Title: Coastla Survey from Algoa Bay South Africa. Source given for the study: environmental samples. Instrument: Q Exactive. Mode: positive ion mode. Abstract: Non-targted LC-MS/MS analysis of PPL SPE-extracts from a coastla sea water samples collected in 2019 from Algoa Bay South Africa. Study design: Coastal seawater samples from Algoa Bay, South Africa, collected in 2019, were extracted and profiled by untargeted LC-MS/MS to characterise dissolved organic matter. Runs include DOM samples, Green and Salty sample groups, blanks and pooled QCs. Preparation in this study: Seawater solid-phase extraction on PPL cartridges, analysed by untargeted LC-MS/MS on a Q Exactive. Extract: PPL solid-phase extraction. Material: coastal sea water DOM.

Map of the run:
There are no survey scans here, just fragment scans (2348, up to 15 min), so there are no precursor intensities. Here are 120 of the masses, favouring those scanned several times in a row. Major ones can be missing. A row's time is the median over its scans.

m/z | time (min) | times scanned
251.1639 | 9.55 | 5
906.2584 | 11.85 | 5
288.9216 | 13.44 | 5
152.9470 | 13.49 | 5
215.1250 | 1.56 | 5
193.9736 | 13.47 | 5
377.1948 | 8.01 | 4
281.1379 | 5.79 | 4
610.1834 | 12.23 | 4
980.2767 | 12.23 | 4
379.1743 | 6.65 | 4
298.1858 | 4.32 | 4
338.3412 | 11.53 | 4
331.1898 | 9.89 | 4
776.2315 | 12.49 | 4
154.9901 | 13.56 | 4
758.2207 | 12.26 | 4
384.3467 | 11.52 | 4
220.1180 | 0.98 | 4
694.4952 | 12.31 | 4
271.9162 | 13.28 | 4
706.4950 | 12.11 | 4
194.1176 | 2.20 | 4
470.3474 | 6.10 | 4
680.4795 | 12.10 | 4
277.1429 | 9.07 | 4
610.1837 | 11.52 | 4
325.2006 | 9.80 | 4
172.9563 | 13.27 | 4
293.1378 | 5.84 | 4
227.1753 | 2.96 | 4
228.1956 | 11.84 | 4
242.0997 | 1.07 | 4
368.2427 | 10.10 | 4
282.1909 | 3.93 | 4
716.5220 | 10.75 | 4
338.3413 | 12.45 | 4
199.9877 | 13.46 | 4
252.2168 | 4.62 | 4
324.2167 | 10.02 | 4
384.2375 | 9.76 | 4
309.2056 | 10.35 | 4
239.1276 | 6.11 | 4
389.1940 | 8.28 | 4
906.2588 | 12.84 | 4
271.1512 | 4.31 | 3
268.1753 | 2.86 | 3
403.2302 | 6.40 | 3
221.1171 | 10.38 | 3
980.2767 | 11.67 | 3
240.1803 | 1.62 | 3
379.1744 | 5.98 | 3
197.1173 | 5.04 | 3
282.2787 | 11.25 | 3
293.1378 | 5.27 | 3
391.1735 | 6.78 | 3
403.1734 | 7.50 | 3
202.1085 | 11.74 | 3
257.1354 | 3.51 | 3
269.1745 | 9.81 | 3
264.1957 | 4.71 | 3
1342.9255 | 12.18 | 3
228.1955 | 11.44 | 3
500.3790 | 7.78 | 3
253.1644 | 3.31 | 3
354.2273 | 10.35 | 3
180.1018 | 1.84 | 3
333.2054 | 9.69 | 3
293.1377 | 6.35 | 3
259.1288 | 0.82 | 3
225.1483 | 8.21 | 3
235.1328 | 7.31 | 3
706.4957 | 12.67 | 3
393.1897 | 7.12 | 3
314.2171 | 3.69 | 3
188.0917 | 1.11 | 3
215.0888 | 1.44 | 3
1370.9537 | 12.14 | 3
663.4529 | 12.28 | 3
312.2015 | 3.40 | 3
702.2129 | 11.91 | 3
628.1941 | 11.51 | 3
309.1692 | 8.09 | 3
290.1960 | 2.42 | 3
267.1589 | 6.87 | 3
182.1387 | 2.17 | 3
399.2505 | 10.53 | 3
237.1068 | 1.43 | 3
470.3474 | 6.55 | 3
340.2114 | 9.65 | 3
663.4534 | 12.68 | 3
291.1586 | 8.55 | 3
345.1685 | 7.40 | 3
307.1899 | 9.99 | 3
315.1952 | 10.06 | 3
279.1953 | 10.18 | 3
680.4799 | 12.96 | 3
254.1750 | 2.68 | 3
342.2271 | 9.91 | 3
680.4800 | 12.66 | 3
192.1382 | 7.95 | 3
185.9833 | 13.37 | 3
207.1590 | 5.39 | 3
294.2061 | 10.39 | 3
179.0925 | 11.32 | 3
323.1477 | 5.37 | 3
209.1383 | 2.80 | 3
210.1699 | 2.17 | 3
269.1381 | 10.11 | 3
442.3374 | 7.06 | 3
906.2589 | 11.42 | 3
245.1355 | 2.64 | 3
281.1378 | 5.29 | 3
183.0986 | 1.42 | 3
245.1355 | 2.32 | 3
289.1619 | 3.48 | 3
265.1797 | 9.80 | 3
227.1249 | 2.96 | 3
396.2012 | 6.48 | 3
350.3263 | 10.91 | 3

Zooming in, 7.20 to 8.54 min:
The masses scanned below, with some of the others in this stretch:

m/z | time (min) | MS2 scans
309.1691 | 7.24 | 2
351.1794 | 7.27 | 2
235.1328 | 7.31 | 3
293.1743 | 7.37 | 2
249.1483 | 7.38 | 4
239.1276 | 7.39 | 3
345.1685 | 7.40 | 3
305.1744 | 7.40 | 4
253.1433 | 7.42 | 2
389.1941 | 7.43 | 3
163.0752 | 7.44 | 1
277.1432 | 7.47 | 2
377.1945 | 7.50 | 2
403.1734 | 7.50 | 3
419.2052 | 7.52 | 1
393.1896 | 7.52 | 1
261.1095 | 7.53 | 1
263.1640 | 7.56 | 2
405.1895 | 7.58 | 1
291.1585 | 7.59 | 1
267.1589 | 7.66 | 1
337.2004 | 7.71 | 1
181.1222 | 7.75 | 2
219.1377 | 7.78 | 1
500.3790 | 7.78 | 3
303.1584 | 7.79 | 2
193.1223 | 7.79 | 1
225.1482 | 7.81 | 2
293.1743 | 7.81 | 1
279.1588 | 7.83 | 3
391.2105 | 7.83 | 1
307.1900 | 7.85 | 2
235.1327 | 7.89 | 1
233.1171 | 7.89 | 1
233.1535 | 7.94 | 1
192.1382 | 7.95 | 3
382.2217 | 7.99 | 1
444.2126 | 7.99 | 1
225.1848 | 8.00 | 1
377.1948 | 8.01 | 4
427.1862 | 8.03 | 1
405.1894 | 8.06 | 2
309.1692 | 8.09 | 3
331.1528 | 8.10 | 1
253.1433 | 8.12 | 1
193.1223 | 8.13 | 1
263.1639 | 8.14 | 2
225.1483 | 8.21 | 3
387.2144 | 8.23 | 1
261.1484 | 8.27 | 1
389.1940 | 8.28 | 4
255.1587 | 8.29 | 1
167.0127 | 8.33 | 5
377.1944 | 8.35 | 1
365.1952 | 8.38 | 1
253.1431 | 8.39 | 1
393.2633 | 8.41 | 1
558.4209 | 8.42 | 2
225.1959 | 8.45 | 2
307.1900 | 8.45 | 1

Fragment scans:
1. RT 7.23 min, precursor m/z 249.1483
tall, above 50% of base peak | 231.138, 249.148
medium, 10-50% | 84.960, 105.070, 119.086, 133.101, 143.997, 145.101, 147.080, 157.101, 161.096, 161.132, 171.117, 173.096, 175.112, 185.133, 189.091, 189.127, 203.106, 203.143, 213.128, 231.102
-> The ion is C15H21O3+. Class: Prenol lipids.
Peak formulas, by exact mass: 249.148 precursor; 231.138 C15H19O2+ loss of H2O; 213.128 C15H17O+ loss of 2 H2O; 203.143 C14H19O+ loss of CH2O2; 203.106 C13H15O2+ loss of C2H6O; 189.127 C13H17O+ loss of C2H4O2; 189.091 C12H13O2+ loss of C3H8O; 185.133 C14H17+ loss of CH2O2 + H2O; 175.112 C12H15O+ loss of C3H6O2; 173.096 C12H13O+ loss of C3H8O2; 171.117 C13H15+ loss of C2H6O3; 161.132 C12H17+ loss of C3H4O3; 161.096 C11H13O+ loss of C4H8O2; 157.101 C12H13+ loss of C3H8O3; 147.080 C10H11O+ loss of C5H10O2; 145.101 C11H13+ loss of C4H8O3; 119.086 C9H11+ loss of C6H10O3; 105.070 C8H9+ loss of C7H12O3

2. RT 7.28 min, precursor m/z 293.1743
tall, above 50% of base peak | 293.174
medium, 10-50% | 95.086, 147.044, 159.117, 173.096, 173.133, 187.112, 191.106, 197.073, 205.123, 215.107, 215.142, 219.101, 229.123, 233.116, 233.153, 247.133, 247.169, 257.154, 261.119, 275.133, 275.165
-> The ion is C17H25O4+.
Peak formulas, by exact mass: 293.174 precursor; 275.165 C17H23O3+ loss of H2O; 257.154 C17H21O2+ loss of 2 H2O; 247.169 C16H23O2+ loss of CH2O2; 247.133 C15H19O3+ loss of C2H6O; 229.123 C15H17O2+; 215.107 C14H15O2+; 205.123 C13H17O2+ loss of C4H8O2; 187.112 C13H15O+ loss of C4H10O3; 173.133 C13H17+ loss of C4H8O4; 173.096 C12H13O+ loss of C5H12O3; 159.117 C12H15+ loss of C5H10O4; 147.044 C9H7O2+ loss of C8H18O2; 95.086 C7H11+ loss of C10H14O4

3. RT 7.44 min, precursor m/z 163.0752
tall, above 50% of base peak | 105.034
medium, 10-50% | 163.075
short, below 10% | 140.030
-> The ion is C10H11O2+.
Peak formulas, by exact mass: 163.075 precursor; 105.034 C7H5O+ loss of C3H6O

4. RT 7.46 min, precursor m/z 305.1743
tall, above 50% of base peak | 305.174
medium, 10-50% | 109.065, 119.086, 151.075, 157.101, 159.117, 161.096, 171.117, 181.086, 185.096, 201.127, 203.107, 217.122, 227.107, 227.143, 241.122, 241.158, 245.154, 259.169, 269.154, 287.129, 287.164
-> The ion is C18H25O4+.
Peak formulas, by exact mass: 305.174 precursor; 287.164 C18H23O3+ loss of H2O; 269.154 C18H21O2+ loss of 2 H2O; 259.169 C17H23O2+ loss of CH2O2; 245.154 C16H21O2+ loss of C2H4O2; 241.122 C16H17O2+; 227.143 C16H19O+ loss of C2H6O3; 227.107 C15H15O2+; 217.122 C14H17O2+ loss of C4H8O2; 203.107 C13H15O2+ loss of C5H10O2; 201.127 C14H17O+ loss of C4H8O3; 185.096 C13H13O+ loss of C5H12O3; 181.086 C10H13O3+ loss of C8H12O; 171.117 C13H15+ loss of C5H10O4; 161.096 C11H13O+ loss of C7H12O3; 159.117 C12H15+ loss of C6H10O4; 157.101 C12H13+ loss of C6H12O4; 151.075 C9H11O2+ loss of C9H14O2; 119.086 C9H11+ loss of C9H14O4; 109.065 C7H9O+ loss of C11H16O3

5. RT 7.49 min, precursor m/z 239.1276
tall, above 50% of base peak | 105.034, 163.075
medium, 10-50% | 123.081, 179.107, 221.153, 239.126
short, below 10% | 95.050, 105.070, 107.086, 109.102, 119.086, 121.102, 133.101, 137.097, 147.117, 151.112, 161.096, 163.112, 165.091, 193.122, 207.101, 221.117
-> C13H19O4+; most likely C13H18O4 as [M+H]+. No structure assigned. Class: Benzene and substituted derivatives.
Peak formulas, by exact mass: 239.126 precursor; 221.117 C13H17O3+ loss of H2O; 207.101 C12H15O3+ loss of CH4O; 193.122 C12H17O2+ loss of CH2O2; 179.107 C11H15O2+ loss of C2H4O2; 165.091 C10H13O2+ loss of C3H6O2; 163.112 C11H15O+ loss of C2H4O3; 163.075 C10H11O2+ loss of C3H8O2; 161.096 C11H13O+ loss of C2H6O3; 151.112 C10H15O+ loss of C3H4O3; 147.117 C11H15+ loss of C2H4O4; 137.097 C9H13O+ loss of C4H6O3; 123.081 C8H11O+ loss of C5H8O3; 121.102 C9H13+ loss of C4H6O4; 119.086 C9H11+ loss of C4H8O4; 109.102 C8H13+ loss of C5H6O4; 107.086 C8H11+ loss of C5H8O4; 105.070 C8H9+ loss of C5H10O4; 105.034 C7H5O+ loss of C6H14O3; 95.050 C6H7O+ loss of C7H12O3

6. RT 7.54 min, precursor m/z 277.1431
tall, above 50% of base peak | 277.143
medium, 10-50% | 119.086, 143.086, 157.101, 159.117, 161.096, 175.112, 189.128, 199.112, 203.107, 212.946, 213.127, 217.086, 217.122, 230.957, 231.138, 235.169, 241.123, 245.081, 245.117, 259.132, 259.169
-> The ion is C16H21O4+.
Peak formulas, by exact mass: 277.143 precursor; 259.132 C16H19O3+ loss of H2O; 245.117 C15H17O3+ loss of CH4O; 241.123 C16H17O2+ loss of 2 H2O; 231.138 C15H19O2+ loss of CH2O2; 217.086 C13H13O3+ loss of C3H8O; 213.127 C15H17O+ loss of CH2O2 + H2O; 203.107 C13H15O2+ loss of C3H6O2; 199.112 C14H15O+ loss of C2H6O3; 189.128 C13H17O+ loss of C3H4O3; 175.112 C12H15O+ loss of C4H6O3; 161.096 C11H13O+ loss of C5H8O3; 159.117 C12H15+ loss of C4H6O4; 157.101 C12H13+ loss of C4H8O4; 143.086 C11H11+ loss of C5H10O4; 119.086 C9H11+ loss of C7H10O4

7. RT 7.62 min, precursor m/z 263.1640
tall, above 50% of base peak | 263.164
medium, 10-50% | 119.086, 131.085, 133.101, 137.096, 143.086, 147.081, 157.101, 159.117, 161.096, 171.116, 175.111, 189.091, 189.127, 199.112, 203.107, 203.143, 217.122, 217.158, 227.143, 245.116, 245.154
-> The ion is C16H23O3+.
Peak formulas, by exact mass: 263.164 precursor; 245.154 C16H21O2+ loss of H2O; 227.143 C16H19O+ loss of 2 H2O; 217.122 C14H17O2+ loss of C2H6O; 203.143 C14H19O+ loss of C2H4O2; 203.107 C13H15O2+ loss of C3H8O; 199.112 C14H15O+; 189.127 C13H17O+ loss of C3H6O2; 189.091 C12H13O2+ loss of C4H10O; 175.111 C12H15O+ loss of C4H8O2; 171.116 C13H15+ loss of C3H8O3; 161.096 C11H13O+ loss of C5H10O2; 159.117 C12H15+ loss of C4H8O3; 157.101 C12H13+ loss of C4H10O3; 147.081 C10H11O+ loss of C6H12O2; 143.086 C11H11+ loss of C5H12O3; 137.096 C9H13O+ loss of C7H10O2; 131.085 C10H11+ loss of C6H12O3; 119.086 C9H11+ loss of C7H12O3

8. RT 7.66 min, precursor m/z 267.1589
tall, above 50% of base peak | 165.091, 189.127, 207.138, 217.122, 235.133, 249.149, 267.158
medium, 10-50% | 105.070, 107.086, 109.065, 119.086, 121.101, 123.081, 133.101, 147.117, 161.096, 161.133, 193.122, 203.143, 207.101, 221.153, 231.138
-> The ion is C15H23O4+.
Peak formulas, by exact mass: 267.158 precursor; 249.149 C15H21O3+ loss of H2O; 235.133 C14H19O3+ loss of CH4O; 231.138 C15H19O2+ loss of 2 H2O; 221.153 C14H21O2+ loss of CH2O2; 217.122 C14H17O2+; 207.138 C13H19O2+ loss of C2H4O2; 203.143 C14H19O+ loss of CH2O2 + H2O; 193.122 C12H17O2+ loss of C3H6O2; 189.127 C13H17O+ loss of C2H6O3; 165.091 C10H13O2+ loss of C5H10O2; 161.133 C12H17+ loss of C3H6O4; 161.096 C11H13O+ loss of C4H10O3; 147.117 C11H15+ loss of C4H8O4; 123.081 C8H11O+ loss of C7H12O3; 121.101 C9H13+ loss of C6H10O4; 119.086 C9H11+ loss of C6H12O4; 109.065 C7H9O+ loss of C8H14O3; 107.086 C8H11+ loss of C7H12O4; 105.070 C8H9+ loss of C7H14O4

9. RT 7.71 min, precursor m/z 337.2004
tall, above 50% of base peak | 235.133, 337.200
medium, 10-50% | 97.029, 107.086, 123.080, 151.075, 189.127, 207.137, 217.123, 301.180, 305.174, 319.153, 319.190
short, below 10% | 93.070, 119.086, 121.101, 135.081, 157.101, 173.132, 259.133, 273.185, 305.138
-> The ion is C19H29O5+.
Peak formulas, by exact mass: 337.200 precursor; 319.190 C19H27O4+ loss of H2O; 305.174 C18H25O4+ loss of CH4O; 301.180 C19H25O3+ loss of 2 H2O; 273.185 C18H25O2+ loss of CH2O2 + H2O; 259.133 C16H19O3+; 235.133 C14H19O3+ loss of C5H10O2; 217.123 C14H17O2+ loss of C5H12O3; 189.127 C13H17O+ loss of C6H12O4; 173.132 C13H17+ loss of C6H12O5; 157.101 C12H13+ loss of C7H16O5; 151.075 C9H11O2+ loss of C10H18O3; 135.081 C9H11O+; 123.080 C8H11O+; 121.101 C9H13+; 119.086 C9H11+; 107.086 C8H11+; 97.029 C5H5O2+; 93.070 C7H9+

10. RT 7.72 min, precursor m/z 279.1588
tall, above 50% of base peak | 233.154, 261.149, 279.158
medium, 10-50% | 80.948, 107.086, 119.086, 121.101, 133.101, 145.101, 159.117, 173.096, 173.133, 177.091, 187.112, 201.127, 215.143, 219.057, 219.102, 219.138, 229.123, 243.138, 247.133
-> C16H23O4+; most likely C16H22O4 as [M+H]+. No structure assigned.
Peak formulas, by exact mass: 279.158 precursor; 261.149 C16H21O3+ loss of H2O; 247.133 C15H19O3+ loss of CH4O; 243.138 C16H19O2+ loss of 2 H2O; 233.154 C15H21O2+ loss of CH2O2; 229.123 C15H17O2+; 219.138 C14H19O2+ loss of C2H4O2; 219.102 C13H15O3+ loss of C3H8O; 215.143 C15H19O+ loss of CH2O2 + H2O; 201.127 C14H17O+ loss of C2H6O3; 187.112 C13H15O+ loss of C3H8O3; 177.091 C11H13O2+ loss of C5H10O2; 173.133 C13H17+ loss of C3H6O4; 173.096 C12H13O+ loss of C4H10O3; 159.117 C12H15+ loss of C4H8O4; 145.101 C11H13+ loss of C5H10O4; 121.101 C9H13+ loss of C7H10O4; 119.086 C9H11+ loss of C7H12O4; 107.086 C8H11+ loss of C8H12O4

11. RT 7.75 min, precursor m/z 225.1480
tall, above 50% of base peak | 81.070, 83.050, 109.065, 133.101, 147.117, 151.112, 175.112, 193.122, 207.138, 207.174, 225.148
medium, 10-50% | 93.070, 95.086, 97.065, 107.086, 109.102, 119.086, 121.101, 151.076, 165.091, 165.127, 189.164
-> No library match. Formula: undetermined. Neutral losses: H2O to 207.138, CH4O to 193.122, C2H4O2 to 165.127. By mass alone: 147.117 C11H15+, 121.101 C9H13+, 119.086 C9H11+, 109.102 C8H13+, 109.065 C7H9O+, 107.086 C8H11+, 97.065 C6H9O+, 95.086 C7H11+, 93.070 C7H9+, 83.050 C5H7O+, 81.070 C6H9+.

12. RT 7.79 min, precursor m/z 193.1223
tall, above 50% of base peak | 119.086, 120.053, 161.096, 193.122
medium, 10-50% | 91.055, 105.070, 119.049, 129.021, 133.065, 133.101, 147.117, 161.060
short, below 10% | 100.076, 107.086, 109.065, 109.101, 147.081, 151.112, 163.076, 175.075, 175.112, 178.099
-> The ion is C12H17O2+.
Peak formulas, by exact mass: 193.122 precursor; 175.112 C12H15O+ loss of H2O; 163.076 C10H11O2+ loss of C2H6; 161.096 C11H13O+ loss of CH4O; 151.112 C10H15O+ loss of C2H2O; 147.117 C11H15+ loss of CH2O2; 147.081 C10H11O+ loss of C2H6O; 133.065 C9H9O+ loss of C3H8O; 119.086 C9H11+ loss of C3H6O2; 119.049 C8H7O+ loss of C4H10O; 109.101 C8H13+ loss of C4H4O2; 109.065 C7H9O+ loss of C5H8O; 107.086 C8H11+ loss of C4H6O2; 105.070 C8H9+ loss of C4H8O2; 91.055 C7H7+ loss of C5H10O2

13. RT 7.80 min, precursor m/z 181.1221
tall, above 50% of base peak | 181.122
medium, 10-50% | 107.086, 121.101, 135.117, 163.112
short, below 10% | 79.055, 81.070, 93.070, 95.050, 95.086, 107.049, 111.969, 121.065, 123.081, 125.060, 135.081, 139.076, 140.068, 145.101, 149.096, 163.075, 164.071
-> The ion is C11H17O2+. Class: Benzofurans.
Peak formulas, by exact mass: 181.122 precursor; 163.112 C11H15O+ loss of H2O; 149.096 C10H13O+ loss of CH4O; 145.101 C11H13+ loss of 2 H2O; 139.076 C8H11O2+ loss of C3H6; 135.117 C10H15+ loss of CH2O2; 135.081 C9H11O+ loss of C2H6O; 125.060 C7H9O2+ loss of C4H8; 123.081 C8H11O+ loss of C3H6O; 121.101 C9H13+ loss of C2H4O2; 121.065 C8H9O+ loss of C3H8O; 107.086 C8H11+ loss of C3H6O2; 107.049 C7H7O+ loss of C4H10O; 95.086 C7H11+ loss of C4H6O2; 95.050 C6H7O+ loss of C5H10O; 93.070 C7H9+ loss of C4H8O2; 81.070 C6H9+ loss of C5H8O2; 79.055 C6H7+ loss of C5H10O2

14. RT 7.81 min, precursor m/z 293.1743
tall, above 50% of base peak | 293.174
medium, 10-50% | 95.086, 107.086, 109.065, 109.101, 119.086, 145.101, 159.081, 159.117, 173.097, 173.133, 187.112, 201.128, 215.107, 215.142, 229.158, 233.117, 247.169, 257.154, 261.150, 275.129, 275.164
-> The ion is C17H25O4+.
Peak formulas, by exact mass: 293.174 precursor; 275.164 C17H23O3+ loss of H2O; 261.150 C16H21O3+ loss of CH4O; 257.154 C17H21O2+ loss of 2 H2O; 247.169 C16H23O2+ loss of CH2O2; 229.158 C16H21O+ loss of CH2O2 + H2O; 215.107 C14H15O2+; 201.128 C14H17O+ loss of C3H8O3; 187.112 C13H15O+ loss of C4H10O3; 173.133 C13H17+ loss of C4H8O4; 173.097 C12H13O+ loss of C5H12O3; 159.117 C12H15+ loss of C5H10O4; 159.081 C11H11O+ loss of C6H14O3; 145.101 C11H13+ loss of C6H12O4; 119.086 C9H11+ loss of C8H14O4; 109.101 C8H13+ loss of C9H12O4; 109.065 C7H9O+ loss of C10H16O3; 107.086 C8H11+ loss of C9H14O4; 95.086 C7H11+ loss of C10H14O4

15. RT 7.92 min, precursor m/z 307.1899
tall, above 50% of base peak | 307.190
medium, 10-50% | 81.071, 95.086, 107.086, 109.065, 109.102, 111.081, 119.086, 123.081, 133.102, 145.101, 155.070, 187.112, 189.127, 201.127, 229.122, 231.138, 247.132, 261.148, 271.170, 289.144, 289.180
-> The ion is C18H27O4+.
Peak formulas, by exact mass: 307.190 precursor; 289.180 C18H25O3+ loss of H2O; 271.170 C18H23O2+ loss of 2 H2O; 261.148 C16H21O3+ loss of C2H6O; 231.138 C15H19O2+ loss of C3H8O2; 229.122 C15H17O2+; 189.127 C13H17O+ loss of C5H10O3; 187.112 C13H15O+ loss of C5H12O3; 155.070 C8H11O3+ loss of C10H16O; 145.101 C11H13+ loss of C7H14O4; 123.081 C8H11O+ loss of C10H16O3; 119.086 C9H11+ loss of C9H16O4; 111.081 C7H11O+ loss of C11H16O3; 109.102 C8H13+ loss of C10H14O4; 109.065 C7H9O+ loss of C11H18O3; 107.086 C8H11+; 95.086 C7H11+; 81.071 C6H9+

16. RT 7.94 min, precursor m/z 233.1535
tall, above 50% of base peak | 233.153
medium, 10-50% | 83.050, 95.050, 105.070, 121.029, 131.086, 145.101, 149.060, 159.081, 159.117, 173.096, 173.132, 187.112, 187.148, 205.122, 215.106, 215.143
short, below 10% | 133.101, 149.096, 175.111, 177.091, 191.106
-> The ion is C15H21O2+.
Peak formulas, by exact mass: 233.153 precursor; 205.122 C13H17O2+ loss of C2H4; 187.148 C14H19+ loss of CH2O2; 187.112 C13H15O+ loss of C2H6O; 177.091 C11H13O2+ loss of C4H8; 173.132 C13H17+ loss of C2H4O2; 173.096 C12H13O+ loss of C3H8O; 159.117 C12H15+ loss of C3H6O2; 159.081 C11H11O+ loss of C4H10O; 149.096 C10H13O+ loss of C5H8O; 149.060 C9H9O2+ loss of C6H12; 145.101 C11H13+ loss of C4H8O2; 131.086 C10H11+ loss of C5H10O2; 121.029 C7H5O2+ loss of C8H16; 105.070 C8H9+ loss of C7H12O2; 95.050 C6H7O+ loss of C9H14O; 83.050 C5H7O+ loss of C10H14O

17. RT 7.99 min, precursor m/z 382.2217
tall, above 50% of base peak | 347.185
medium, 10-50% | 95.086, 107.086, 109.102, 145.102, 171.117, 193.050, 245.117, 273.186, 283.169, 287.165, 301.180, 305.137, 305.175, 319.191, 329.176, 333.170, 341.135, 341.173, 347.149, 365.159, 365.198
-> C20H32NO6+; most likely C20H28O6 as [M+NH4]+. No structure assigned.
Peak formulas, by exact mass: 365.198 C20H29O6+ loss of NH3; 347.185 C20H27O5+ loss of H2O + NH3; 333.170 C19H25O5+; 329.176 C20H25O4+ loss of 2 H2O + NH3; 319.191 C19H27O4+ loss of CH5NO2; 305.175 C18H25O4+ loss of C2H7NO2; 301.180 C19H25O3+; 287.165 C18H23O3+; 283.169 C19H23O2+; 273.186 C18H25O2+ loss of C2H7NO4; 193.050 C10H9O4+ loss of C10H23NO2; 171.117 C13H15+; 145.102 C11H13+; 109.102 C8H13+; 107.086 C8H11+; 95.086 C7H11+

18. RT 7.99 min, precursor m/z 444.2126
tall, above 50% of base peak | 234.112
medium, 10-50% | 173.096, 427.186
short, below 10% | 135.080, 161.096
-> The ion is C23H30N3O6+. Class: Benzene and substituted derivatives.
Peak formulas, by exact mass: 427.186 C23H27N2O6+ loss of NH3; 234.112 C13H16NO3+; 173.096 C12H13O+; 161.096 C11H13O+; 135.080 C9H11O+

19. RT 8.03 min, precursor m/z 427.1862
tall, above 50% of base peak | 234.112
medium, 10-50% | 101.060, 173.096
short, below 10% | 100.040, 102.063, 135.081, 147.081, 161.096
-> Tentatively CC(C)(c1ccc(OCC2CNC(=O)O2)cc1)c1ccc(OCC2CNC(=O)O2)cc1 (C23H26N2O6, [M+H]+).
Peak formulas, by exact mass: 234.112 C13H16NO3+ loss of C10H11NO3; 173.096 C12H13O+; 161.096 C11H13O+; 147.081 C10H11O+; 135.081 C9H11O+; 101.060 C5H9O2+; 100.040 C4H6NO2+
Possible structures for C23H26N2O6 [M+H]+ (probability): CC(C)(c1ccc(OCC2CNC(=O)O2)cc1)c1ccc(OCC2CNC(=O)O2)cc1 (0.52); something else (0.48)

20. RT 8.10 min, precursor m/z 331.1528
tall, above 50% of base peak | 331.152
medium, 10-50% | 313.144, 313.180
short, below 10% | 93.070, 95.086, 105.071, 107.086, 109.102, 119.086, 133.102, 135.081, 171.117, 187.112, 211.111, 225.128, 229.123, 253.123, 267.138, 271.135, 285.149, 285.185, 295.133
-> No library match. Formula: undetermined. Neutral losses: H2O to 313.144, 2 H2O to 295.133, CH2O2 to 285.149, CH2O2 + H2O to 267.138. By mass alone: 171.117 C13H15+, 135.081 C9H11O+, 119.086 C9H11+, 109.102 C8H13+, 107.086 C8H11+, 105.071 C8H9+, 95.086 C7H11+, 93.070 C7H9+.

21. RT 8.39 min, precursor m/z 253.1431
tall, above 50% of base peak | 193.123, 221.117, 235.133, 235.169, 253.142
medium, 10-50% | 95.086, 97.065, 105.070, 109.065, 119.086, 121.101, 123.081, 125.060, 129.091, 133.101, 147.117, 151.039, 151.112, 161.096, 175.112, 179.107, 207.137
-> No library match. Formula: undetermined. Neutral losses: H2O to 235.133, CH4O to 221.117, C2H4O2 to 193.123, C5H8O4 to 121.101. By mass alone: 147.117 C11H15+, 129.091 C7H13O2+, 125.060 C7H9O2+, 123.081 C8H11O+, 121.101 C9H13+, 119.086 C9H11+, 109.065 C7H9O+, 105.070 C8H9+, 97.065 C6H9O+, 95.086 C7H11+.

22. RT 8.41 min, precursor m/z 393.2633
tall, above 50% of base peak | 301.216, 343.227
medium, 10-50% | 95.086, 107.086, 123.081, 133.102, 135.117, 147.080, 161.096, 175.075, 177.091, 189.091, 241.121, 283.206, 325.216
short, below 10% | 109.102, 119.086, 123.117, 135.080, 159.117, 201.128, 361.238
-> C23H37O5+; most likely C23H36O5 as [M+H]+. No structure assigned.
Peak formulas, by exact mass: 361.238 C22H33O4+ loss of CH4O; 343.227 C22H31O3+; 325.216 C22H29O2+; 301.216 C20H29O2+ loss of C3H8O3; 283.206 C20H27O+; 201.128 C14H17O+ loss of C9H20O4; 189.091 C12H13O2+; 177.091 C11H13O2+; 175.075 C11H11O2+; 161.096 C11H13O+; 159.117 C12H15+; 147.080 C10H11O+; 135.117 C10H15+; 135.080 C9H11O+; 123.117 C9H15+; 123.081 C8H11O+; 119.086 C9H11+; 109.102 C8H13+; 107.086 C8H11+; 95.086 C7H11+

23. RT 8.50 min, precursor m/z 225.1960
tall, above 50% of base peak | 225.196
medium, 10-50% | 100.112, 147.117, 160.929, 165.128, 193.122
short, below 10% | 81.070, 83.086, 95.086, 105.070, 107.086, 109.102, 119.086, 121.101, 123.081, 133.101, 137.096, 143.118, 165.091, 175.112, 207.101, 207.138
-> Tentatively Dicyclohexylurea, O=C(NC1CCCCC1)NC1CCCCC1 (C13H24N2O, [M+H]+).
Peak formulas, by exact mass: 225.196 precursor; 165.128 C11H17O+ loss of C2H8N2; 147.117 C11H15+; 143.118 C7H15N2O+ loss of C6H10; 137.096 C9H13O+ loss of C4H12N2; 123.081 C8H11O+ loss of C5H14N2; 121.101 C9H13+ loss of C4H12N2O; 119.086 C9H11+; 109.102 C8H13+ loss of C5H12N2O; 107.086 C8H11+ loss of C5H14N2O; 105.070 C8H9+; 100.112 C6H14N+ loss of C7H11NO; 95.086 C7H11+ loss of C6H14N2O; 83.086 C6H11+ loss of C7H14N2O; 81.070 C6H9+ loss of C7H16N2O
Possible structures for C13H24N2O [M+H]+ (probability): Dicyclohexylurea, O=C(NC1CCCCC1)NC1CCCCC1 (0.68); something else (0.32)

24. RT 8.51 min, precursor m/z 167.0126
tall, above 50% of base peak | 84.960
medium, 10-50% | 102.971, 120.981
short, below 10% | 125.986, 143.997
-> Reads as inorganic or metal-containing ion.

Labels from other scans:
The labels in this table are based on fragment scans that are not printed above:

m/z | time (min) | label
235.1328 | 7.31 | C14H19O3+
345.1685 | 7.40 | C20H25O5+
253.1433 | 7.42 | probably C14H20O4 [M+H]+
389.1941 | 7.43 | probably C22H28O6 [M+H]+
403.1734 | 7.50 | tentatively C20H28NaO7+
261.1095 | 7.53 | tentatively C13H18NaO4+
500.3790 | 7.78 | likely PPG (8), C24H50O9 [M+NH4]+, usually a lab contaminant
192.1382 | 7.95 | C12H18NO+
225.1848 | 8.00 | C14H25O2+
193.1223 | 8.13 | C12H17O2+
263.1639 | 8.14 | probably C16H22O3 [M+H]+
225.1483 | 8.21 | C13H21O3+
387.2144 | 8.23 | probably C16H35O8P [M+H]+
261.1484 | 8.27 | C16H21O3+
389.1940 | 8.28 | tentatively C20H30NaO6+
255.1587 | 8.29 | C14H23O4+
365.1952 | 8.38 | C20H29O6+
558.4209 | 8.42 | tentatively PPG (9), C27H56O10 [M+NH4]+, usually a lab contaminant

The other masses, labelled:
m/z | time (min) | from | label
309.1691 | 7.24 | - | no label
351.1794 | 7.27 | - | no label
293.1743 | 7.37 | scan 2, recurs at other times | C17H25O4+ (perhaps background, or a peak's tail)
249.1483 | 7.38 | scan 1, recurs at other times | C15H21O3+ (perhaps background, or a peak's tail)
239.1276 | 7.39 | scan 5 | probably C13H18O4 [M+H]+
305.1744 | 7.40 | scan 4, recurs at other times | C18H25O4+ (perhaps background, or a peak's tail)
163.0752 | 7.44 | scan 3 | C10H11O2+
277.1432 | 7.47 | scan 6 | C16H21O4+
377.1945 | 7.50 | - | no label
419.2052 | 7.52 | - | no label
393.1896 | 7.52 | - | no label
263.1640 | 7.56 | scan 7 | C16H23O3+
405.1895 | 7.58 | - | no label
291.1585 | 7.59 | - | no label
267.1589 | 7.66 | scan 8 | C15H23O4+
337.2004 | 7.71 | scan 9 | C19H29O5+
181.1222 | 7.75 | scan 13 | C11H17O2+
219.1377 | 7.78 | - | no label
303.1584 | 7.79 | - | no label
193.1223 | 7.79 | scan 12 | C12H17O2+
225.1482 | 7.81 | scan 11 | no label
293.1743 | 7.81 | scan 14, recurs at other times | C17H25O4+ (perhaps background, or a peak's tail)
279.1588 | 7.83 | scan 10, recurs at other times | probably C16H22O4 [M+H]+ (perhaps background, or a peak's tail)
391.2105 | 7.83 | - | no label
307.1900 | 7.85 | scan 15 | C18H27O4+
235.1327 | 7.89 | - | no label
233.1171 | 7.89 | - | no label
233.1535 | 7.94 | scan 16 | C15H21O2+
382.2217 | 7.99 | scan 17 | probably C20H28O6 [M+NH4]+
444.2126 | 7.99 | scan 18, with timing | probably [M+NH4]+ of the molecule that gives 427.1862 (C23H26N2O6), usually a lab contaminant
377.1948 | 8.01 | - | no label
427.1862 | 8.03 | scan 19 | tentatively CC(C)(c1ccc(OCC2CNC(=O)O2)cc1)c1ccc(OCC2CNC(=O)O2)cc1, C23H26N2O6 [M+H]+, usually a lab contaminant
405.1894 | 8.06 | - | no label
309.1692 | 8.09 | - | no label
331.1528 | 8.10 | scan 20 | no label
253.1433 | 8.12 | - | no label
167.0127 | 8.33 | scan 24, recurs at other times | probably an inorganic or metal-containing ion (perhaps background, or a peak's tail)
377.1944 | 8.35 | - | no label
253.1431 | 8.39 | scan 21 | no label
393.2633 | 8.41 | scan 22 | probably C23H36O5 [M+H]+
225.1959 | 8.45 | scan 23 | tentatively Dicyclohexylurea, C13H24N2O [M+H]+, usually a lab contaminant
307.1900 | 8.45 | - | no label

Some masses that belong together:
- At 8.03 min, 2 masses probably come from one molecule, tentatively CC(C)(c1ccc(OCC2CNC(=O)O2)cc1)c1ccc(OCC2CNC(=O)O2)cc1 (C23H26N2O6), usually a lab contaminant: 427.1862 [M+H]+ and 444.2126 [M+NH4]+.